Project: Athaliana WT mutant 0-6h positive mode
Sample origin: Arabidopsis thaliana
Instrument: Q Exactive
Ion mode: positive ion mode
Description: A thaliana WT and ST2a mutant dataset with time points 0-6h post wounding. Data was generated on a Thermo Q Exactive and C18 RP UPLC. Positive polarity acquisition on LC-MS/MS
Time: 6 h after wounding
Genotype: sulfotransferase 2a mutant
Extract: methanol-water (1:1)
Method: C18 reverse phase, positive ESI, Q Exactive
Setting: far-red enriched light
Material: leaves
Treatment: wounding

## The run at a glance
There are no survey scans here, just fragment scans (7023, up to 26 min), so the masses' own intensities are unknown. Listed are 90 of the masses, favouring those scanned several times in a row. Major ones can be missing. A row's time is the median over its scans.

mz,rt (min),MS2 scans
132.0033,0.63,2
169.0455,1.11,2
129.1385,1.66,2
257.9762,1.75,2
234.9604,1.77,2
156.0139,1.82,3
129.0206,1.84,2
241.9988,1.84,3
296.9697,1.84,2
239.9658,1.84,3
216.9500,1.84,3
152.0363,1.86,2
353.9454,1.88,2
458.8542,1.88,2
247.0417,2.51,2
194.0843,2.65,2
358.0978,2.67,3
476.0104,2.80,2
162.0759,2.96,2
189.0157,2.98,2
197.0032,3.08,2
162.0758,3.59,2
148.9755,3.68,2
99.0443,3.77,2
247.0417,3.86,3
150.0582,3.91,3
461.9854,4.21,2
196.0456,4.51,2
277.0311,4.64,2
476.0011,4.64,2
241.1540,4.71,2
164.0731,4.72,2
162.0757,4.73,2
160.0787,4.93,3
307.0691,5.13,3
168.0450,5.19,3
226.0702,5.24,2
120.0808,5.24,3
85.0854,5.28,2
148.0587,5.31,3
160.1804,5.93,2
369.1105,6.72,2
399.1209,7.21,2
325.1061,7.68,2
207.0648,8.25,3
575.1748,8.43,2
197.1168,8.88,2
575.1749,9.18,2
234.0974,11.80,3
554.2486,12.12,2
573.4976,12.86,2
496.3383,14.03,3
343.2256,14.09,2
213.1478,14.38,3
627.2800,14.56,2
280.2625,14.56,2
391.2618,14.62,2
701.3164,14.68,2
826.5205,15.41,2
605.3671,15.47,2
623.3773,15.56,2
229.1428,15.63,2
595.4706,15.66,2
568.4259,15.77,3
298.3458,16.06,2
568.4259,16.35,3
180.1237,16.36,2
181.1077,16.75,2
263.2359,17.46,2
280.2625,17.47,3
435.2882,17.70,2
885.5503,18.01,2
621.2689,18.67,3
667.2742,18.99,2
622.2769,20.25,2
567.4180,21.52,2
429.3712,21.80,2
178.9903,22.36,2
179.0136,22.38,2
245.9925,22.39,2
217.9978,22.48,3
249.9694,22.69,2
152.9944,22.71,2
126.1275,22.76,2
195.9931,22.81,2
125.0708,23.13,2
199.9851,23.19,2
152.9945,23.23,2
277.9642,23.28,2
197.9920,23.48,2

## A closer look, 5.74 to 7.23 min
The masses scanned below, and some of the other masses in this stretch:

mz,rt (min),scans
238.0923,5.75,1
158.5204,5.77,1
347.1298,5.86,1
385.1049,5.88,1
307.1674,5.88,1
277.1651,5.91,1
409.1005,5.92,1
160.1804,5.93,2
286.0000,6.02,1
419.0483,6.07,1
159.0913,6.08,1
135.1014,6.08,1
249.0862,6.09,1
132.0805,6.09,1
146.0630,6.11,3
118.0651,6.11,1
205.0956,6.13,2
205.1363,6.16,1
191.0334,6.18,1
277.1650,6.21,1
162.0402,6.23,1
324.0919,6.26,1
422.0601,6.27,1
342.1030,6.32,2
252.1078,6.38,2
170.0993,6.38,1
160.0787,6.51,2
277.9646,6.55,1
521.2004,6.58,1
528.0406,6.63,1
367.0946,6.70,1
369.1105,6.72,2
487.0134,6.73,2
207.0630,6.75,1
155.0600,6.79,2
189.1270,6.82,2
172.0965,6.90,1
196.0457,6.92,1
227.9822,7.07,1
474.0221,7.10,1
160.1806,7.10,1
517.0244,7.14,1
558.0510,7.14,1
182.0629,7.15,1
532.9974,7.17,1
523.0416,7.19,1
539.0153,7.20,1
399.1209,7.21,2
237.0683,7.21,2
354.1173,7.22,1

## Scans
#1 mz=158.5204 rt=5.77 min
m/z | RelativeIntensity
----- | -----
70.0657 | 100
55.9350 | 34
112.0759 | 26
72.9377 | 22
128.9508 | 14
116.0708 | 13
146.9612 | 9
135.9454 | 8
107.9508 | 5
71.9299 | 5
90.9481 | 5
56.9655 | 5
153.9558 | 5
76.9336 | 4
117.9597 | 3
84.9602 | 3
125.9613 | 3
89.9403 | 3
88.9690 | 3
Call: Reads as inorganic or metal-containing ion. Confidence 0.65.

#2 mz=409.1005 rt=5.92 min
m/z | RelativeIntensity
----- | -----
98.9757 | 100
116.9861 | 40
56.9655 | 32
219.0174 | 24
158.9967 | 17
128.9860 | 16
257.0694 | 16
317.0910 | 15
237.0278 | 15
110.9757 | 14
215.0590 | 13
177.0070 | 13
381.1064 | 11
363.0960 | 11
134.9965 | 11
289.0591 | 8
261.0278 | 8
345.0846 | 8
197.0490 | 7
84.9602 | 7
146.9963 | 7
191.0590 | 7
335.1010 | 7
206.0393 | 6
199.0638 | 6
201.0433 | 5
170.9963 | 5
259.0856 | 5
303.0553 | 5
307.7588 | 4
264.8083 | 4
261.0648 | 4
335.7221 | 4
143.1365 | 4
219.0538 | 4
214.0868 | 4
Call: Reads as calcium adduct ion (CaC14H25O11+). Confidence 0.82.

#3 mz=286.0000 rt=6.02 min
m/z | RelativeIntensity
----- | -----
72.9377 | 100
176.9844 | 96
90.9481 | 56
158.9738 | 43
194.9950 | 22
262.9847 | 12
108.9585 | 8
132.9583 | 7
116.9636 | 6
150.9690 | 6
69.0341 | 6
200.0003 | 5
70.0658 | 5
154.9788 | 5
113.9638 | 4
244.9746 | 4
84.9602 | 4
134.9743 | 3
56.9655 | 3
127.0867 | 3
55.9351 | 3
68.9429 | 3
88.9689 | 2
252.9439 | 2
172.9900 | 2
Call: Reads as inorganic or metal-containing ion. Confidence 0.80.

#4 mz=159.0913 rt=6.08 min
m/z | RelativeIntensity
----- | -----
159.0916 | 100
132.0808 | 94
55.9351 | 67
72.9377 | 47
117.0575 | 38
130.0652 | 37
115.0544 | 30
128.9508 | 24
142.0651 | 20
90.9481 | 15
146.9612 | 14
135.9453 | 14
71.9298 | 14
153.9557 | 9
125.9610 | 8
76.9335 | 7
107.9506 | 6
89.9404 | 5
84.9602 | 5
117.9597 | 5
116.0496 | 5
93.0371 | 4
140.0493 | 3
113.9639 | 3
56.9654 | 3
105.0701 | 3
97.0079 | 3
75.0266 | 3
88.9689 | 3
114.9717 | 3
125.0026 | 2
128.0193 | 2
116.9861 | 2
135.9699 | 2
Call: Neutral losses: NH3 to 142.0651, HCN to 132.0808. Peaks explained: 142.0651 C10H8N+, 132.0808 C9H10N+, 130.0652 C9H8N+, 116.0496 C8H6N+, 115.0544 C9H7+. Ion formula probably C10H11N2+. Confidence 0.87.
Candidates for C10H12N2O [M+H-H2O]+, with the chance of each:
2-amino-1-(1H-indol-3-yl)ethanol, NCC(O)c1c[nH]c2ccccc12 13%
none of these 87%

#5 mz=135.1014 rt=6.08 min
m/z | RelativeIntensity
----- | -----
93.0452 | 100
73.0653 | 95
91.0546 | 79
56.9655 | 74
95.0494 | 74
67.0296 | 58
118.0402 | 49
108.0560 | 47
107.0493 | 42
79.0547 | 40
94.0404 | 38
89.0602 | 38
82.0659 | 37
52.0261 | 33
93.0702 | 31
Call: Neutral losses: C2H6O to 89.0602. Assigned ions: 89.0602 C4H9O2+, 73.0653 C4H9O+. Ion C6H15O3+, likely [M+H]+ of C6H14O3; structure open.

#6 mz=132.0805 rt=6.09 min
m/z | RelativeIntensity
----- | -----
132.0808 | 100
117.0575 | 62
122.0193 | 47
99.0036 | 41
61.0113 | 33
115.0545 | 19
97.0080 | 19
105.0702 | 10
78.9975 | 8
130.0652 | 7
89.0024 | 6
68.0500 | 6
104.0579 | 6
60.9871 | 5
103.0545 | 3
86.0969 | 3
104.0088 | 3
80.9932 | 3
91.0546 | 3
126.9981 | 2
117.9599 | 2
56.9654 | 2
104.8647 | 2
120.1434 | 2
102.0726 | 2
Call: Neutral losses: NH3 to 115.0545, HCN to 105.0702. Fragments: 115.0545 C9H7+, 105.0702 C8H9+, 68.0500 C4H6N+. Ion formula C9H10N+; adduct and structure open.

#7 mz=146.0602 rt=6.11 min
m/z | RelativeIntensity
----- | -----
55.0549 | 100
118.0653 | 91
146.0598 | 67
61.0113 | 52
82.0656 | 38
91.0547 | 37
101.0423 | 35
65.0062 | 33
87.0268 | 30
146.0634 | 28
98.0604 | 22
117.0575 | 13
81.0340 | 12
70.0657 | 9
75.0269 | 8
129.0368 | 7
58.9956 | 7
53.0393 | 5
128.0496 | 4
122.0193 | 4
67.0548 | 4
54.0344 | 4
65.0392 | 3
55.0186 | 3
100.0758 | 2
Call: Neutral losses: CO to 118.0653. Ion formula probably C9H8NO+.

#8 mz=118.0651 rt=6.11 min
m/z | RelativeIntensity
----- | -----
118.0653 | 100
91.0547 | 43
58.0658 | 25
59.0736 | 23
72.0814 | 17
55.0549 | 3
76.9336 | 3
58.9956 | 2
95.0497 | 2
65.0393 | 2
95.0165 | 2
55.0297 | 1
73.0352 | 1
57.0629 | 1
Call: Neutral losses: HCN to 91.0547. Ion formula C8H8N+; adduct and structure open. This scan alone may not settle the call.

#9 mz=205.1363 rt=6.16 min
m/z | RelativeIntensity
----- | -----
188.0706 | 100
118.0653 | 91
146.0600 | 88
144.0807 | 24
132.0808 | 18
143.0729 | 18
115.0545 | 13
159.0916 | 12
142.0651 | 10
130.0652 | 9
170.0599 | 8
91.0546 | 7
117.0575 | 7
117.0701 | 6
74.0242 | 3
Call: Not annotated.

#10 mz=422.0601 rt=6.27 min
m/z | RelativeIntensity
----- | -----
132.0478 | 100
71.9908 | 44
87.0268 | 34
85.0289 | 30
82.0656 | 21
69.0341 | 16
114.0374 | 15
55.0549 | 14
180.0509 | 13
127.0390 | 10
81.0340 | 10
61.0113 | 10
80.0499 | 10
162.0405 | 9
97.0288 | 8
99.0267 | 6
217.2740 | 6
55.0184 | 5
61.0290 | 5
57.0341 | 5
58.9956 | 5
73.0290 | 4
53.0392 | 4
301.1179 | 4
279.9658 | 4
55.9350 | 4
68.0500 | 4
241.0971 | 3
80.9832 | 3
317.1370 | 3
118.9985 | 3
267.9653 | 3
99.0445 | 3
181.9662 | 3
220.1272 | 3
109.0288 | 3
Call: Assigned product ions: 132.0478 C5H10NOS+, 87.0268 C4H7S+, 85.0289 C4H5O2+, 71.9908 C2H2NS+. Likely 4-Methylthiobutyl glucosinolate, CSCCCCC(=NOS(=O)(=O)O)SC1OC(CO)C(O)C(O)C1O or a close isomer (C12H23NO9S3, [M+H]+). Confidence 0.83. Class: Organooxygen compounds.
Candidates for C12H23NO9S3 [M+H]+, with the chance of each:
4-Methylthiobutyl glucosinolate, CSCCCCC(=NOS(=O)(=O)O)SC1OC(CO)C(O)C(O)C1O 48%
none of these 52%

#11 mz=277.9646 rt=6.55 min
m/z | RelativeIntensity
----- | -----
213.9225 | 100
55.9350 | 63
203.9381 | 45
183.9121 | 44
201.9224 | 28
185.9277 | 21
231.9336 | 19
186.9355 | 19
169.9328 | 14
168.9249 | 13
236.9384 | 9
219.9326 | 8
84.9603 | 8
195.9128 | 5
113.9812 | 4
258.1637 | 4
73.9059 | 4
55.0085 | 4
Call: Reads as inorganic or metal-containing ion. Confidence 0.80.

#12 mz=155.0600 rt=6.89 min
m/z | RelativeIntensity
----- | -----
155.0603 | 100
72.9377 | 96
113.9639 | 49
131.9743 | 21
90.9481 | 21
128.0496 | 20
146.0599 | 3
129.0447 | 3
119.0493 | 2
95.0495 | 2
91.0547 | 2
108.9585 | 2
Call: Neutral losses: HCN to 128.0496. Ion formula probably C10H7N2+. This spectrum alone may not be enough to confirm it. Much of the strong signal is not assigned to this ion.

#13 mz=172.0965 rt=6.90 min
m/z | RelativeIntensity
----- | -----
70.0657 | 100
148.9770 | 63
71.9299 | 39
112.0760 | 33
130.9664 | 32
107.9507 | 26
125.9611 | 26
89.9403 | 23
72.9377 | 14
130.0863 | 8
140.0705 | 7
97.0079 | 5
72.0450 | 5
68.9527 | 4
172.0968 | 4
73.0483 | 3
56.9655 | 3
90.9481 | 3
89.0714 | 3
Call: Neutral losses: C2H4O2 to 112.0760. Ion C8H14NO3+, likely [M+H]+ of C8H13NO3; structure open. Much of the strong signal is not assigned to this ion.

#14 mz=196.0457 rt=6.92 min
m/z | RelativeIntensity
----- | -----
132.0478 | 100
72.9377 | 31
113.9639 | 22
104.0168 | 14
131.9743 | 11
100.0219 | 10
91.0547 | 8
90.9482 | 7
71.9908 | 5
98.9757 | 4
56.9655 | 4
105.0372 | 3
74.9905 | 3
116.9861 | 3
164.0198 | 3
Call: Assigned ions: 132.0478 C5H10NOS+, 104.0168 C3H6NOS+. Ion C6H14NO2S2+, likely [M+H]+ of C6H13NO2S2; structure open. Confidence 0.81.

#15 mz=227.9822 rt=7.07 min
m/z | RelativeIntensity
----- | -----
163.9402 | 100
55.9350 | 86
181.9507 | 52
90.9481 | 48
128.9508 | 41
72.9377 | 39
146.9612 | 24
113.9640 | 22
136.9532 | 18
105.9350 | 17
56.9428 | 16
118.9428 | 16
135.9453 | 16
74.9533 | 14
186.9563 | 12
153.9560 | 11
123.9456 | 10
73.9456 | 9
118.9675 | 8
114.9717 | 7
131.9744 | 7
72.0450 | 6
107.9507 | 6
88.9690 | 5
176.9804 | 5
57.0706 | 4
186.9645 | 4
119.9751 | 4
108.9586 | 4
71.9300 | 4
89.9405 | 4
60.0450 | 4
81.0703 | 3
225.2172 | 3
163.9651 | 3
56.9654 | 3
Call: Reads as inorganic or metal-containing ion. Confidence 0.80.

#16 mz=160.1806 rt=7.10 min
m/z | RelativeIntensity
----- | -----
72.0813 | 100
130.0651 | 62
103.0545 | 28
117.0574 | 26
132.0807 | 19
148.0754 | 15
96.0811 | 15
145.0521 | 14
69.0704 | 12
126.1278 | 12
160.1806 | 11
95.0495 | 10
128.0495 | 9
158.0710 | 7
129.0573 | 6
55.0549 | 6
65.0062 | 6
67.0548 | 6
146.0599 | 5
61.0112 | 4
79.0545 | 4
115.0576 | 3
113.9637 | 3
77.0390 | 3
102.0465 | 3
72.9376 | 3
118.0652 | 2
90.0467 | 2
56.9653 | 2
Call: Fragment formulas: 72.0813 C4H10N+, 69.0704 C5H9+, 67.0548 C5H7+, 55.0549 C4H7+. Ion formula probably C8H22N3+. Much of the strong signal is not assigned to this ion.

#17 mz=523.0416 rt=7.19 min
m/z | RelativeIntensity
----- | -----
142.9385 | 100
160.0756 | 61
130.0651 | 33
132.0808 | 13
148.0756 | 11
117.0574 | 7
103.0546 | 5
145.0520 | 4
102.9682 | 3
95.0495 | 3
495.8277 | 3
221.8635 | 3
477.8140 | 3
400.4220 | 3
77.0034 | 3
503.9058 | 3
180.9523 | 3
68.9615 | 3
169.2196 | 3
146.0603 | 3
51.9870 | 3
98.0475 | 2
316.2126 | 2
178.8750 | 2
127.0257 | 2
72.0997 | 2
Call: By mass alone: 132.0808 C9H10N+, 130.0651 C9H8N+, 103.0546 C8H7+.

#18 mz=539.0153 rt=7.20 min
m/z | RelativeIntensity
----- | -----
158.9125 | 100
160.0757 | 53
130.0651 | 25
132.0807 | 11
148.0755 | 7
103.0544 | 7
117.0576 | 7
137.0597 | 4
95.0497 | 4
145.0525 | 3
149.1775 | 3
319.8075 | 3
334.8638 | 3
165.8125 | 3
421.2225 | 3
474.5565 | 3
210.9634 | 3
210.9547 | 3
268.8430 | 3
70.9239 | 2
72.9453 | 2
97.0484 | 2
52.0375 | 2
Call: By mass alone: 132.0807 C9H10N+, 130.0651 C9H8N+, 103.0544 C8H7+.

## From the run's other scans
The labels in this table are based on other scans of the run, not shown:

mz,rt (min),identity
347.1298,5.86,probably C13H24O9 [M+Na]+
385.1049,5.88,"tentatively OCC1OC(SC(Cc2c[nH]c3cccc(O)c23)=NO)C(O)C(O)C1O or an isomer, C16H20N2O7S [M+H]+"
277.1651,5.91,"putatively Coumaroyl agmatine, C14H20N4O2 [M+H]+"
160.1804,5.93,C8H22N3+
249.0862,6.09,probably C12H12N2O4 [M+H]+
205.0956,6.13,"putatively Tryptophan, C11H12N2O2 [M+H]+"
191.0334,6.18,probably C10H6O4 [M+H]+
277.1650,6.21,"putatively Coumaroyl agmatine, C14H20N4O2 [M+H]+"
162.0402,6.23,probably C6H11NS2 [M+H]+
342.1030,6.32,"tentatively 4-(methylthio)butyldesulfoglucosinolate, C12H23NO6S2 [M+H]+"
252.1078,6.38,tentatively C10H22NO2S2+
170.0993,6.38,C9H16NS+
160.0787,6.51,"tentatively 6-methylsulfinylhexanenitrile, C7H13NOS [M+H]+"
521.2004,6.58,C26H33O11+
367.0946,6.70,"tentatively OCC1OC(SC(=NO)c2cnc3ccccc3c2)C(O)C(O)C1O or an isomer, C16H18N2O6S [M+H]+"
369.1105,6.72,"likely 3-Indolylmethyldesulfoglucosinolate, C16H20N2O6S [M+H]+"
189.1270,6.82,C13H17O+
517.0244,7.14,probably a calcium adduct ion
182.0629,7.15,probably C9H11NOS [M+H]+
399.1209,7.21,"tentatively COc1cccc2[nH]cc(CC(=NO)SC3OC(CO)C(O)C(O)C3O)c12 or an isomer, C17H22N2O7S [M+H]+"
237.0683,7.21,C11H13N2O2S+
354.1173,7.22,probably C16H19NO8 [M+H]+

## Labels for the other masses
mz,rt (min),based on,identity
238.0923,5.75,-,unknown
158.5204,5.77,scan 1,probably an inorganic or metal-containing ion
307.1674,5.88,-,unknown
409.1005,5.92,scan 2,probably a calcium adduct ion
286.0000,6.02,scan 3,probably an inorganic or metal-containing ion
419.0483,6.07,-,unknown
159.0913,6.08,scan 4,tentatively C10H11N2+
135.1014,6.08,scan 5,probably C6H14O3 [M+H]+
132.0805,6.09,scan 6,probably C9H10N+
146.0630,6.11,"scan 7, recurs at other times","tentatively C9H8NO+ (perhaps background, or a peak's tail)"
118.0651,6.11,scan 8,probably C8H8N+
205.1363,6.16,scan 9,unknown
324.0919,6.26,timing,probably [M+H-H2O]+ of the molecule that gives 342.1030 (tentatively 4-(methylthio)butyldesulfoglucosinolate)
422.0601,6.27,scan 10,"likely 4-Methylthiobutyl glucosinolate or an isomer, C12H23NO9S3 [M+H]+"
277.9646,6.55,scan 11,probably an inorganic or metal-containing ion
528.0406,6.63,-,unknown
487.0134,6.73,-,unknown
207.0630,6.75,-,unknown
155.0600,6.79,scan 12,tentatively C10H7N2+ (the spectrum may be mixed)
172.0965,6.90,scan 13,probably C8H13NO3 [M+H]+ (the spectrum may be mixed)
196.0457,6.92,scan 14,probably C6H13NO2S2 [M+H]+
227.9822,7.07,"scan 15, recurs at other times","probably an inorganic or metal-containing ion (perhaps background, or a peak's tail)"
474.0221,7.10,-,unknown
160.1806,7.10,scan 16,tentatively C8H22N3+ (the spectrum may be mixed)
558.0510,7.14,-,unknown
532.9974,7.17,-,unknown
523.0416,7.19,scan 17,unknown
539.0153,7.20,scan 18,unknown

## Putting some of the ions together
- At 6.32 min, 2 masses probably come from one molecule, tentatively 4-(methylthio)butyldesulfoglucosinolate (C12H23NO6S2): 342.1030 [M+H]+ and 324.0919 [M+H-H2O]+.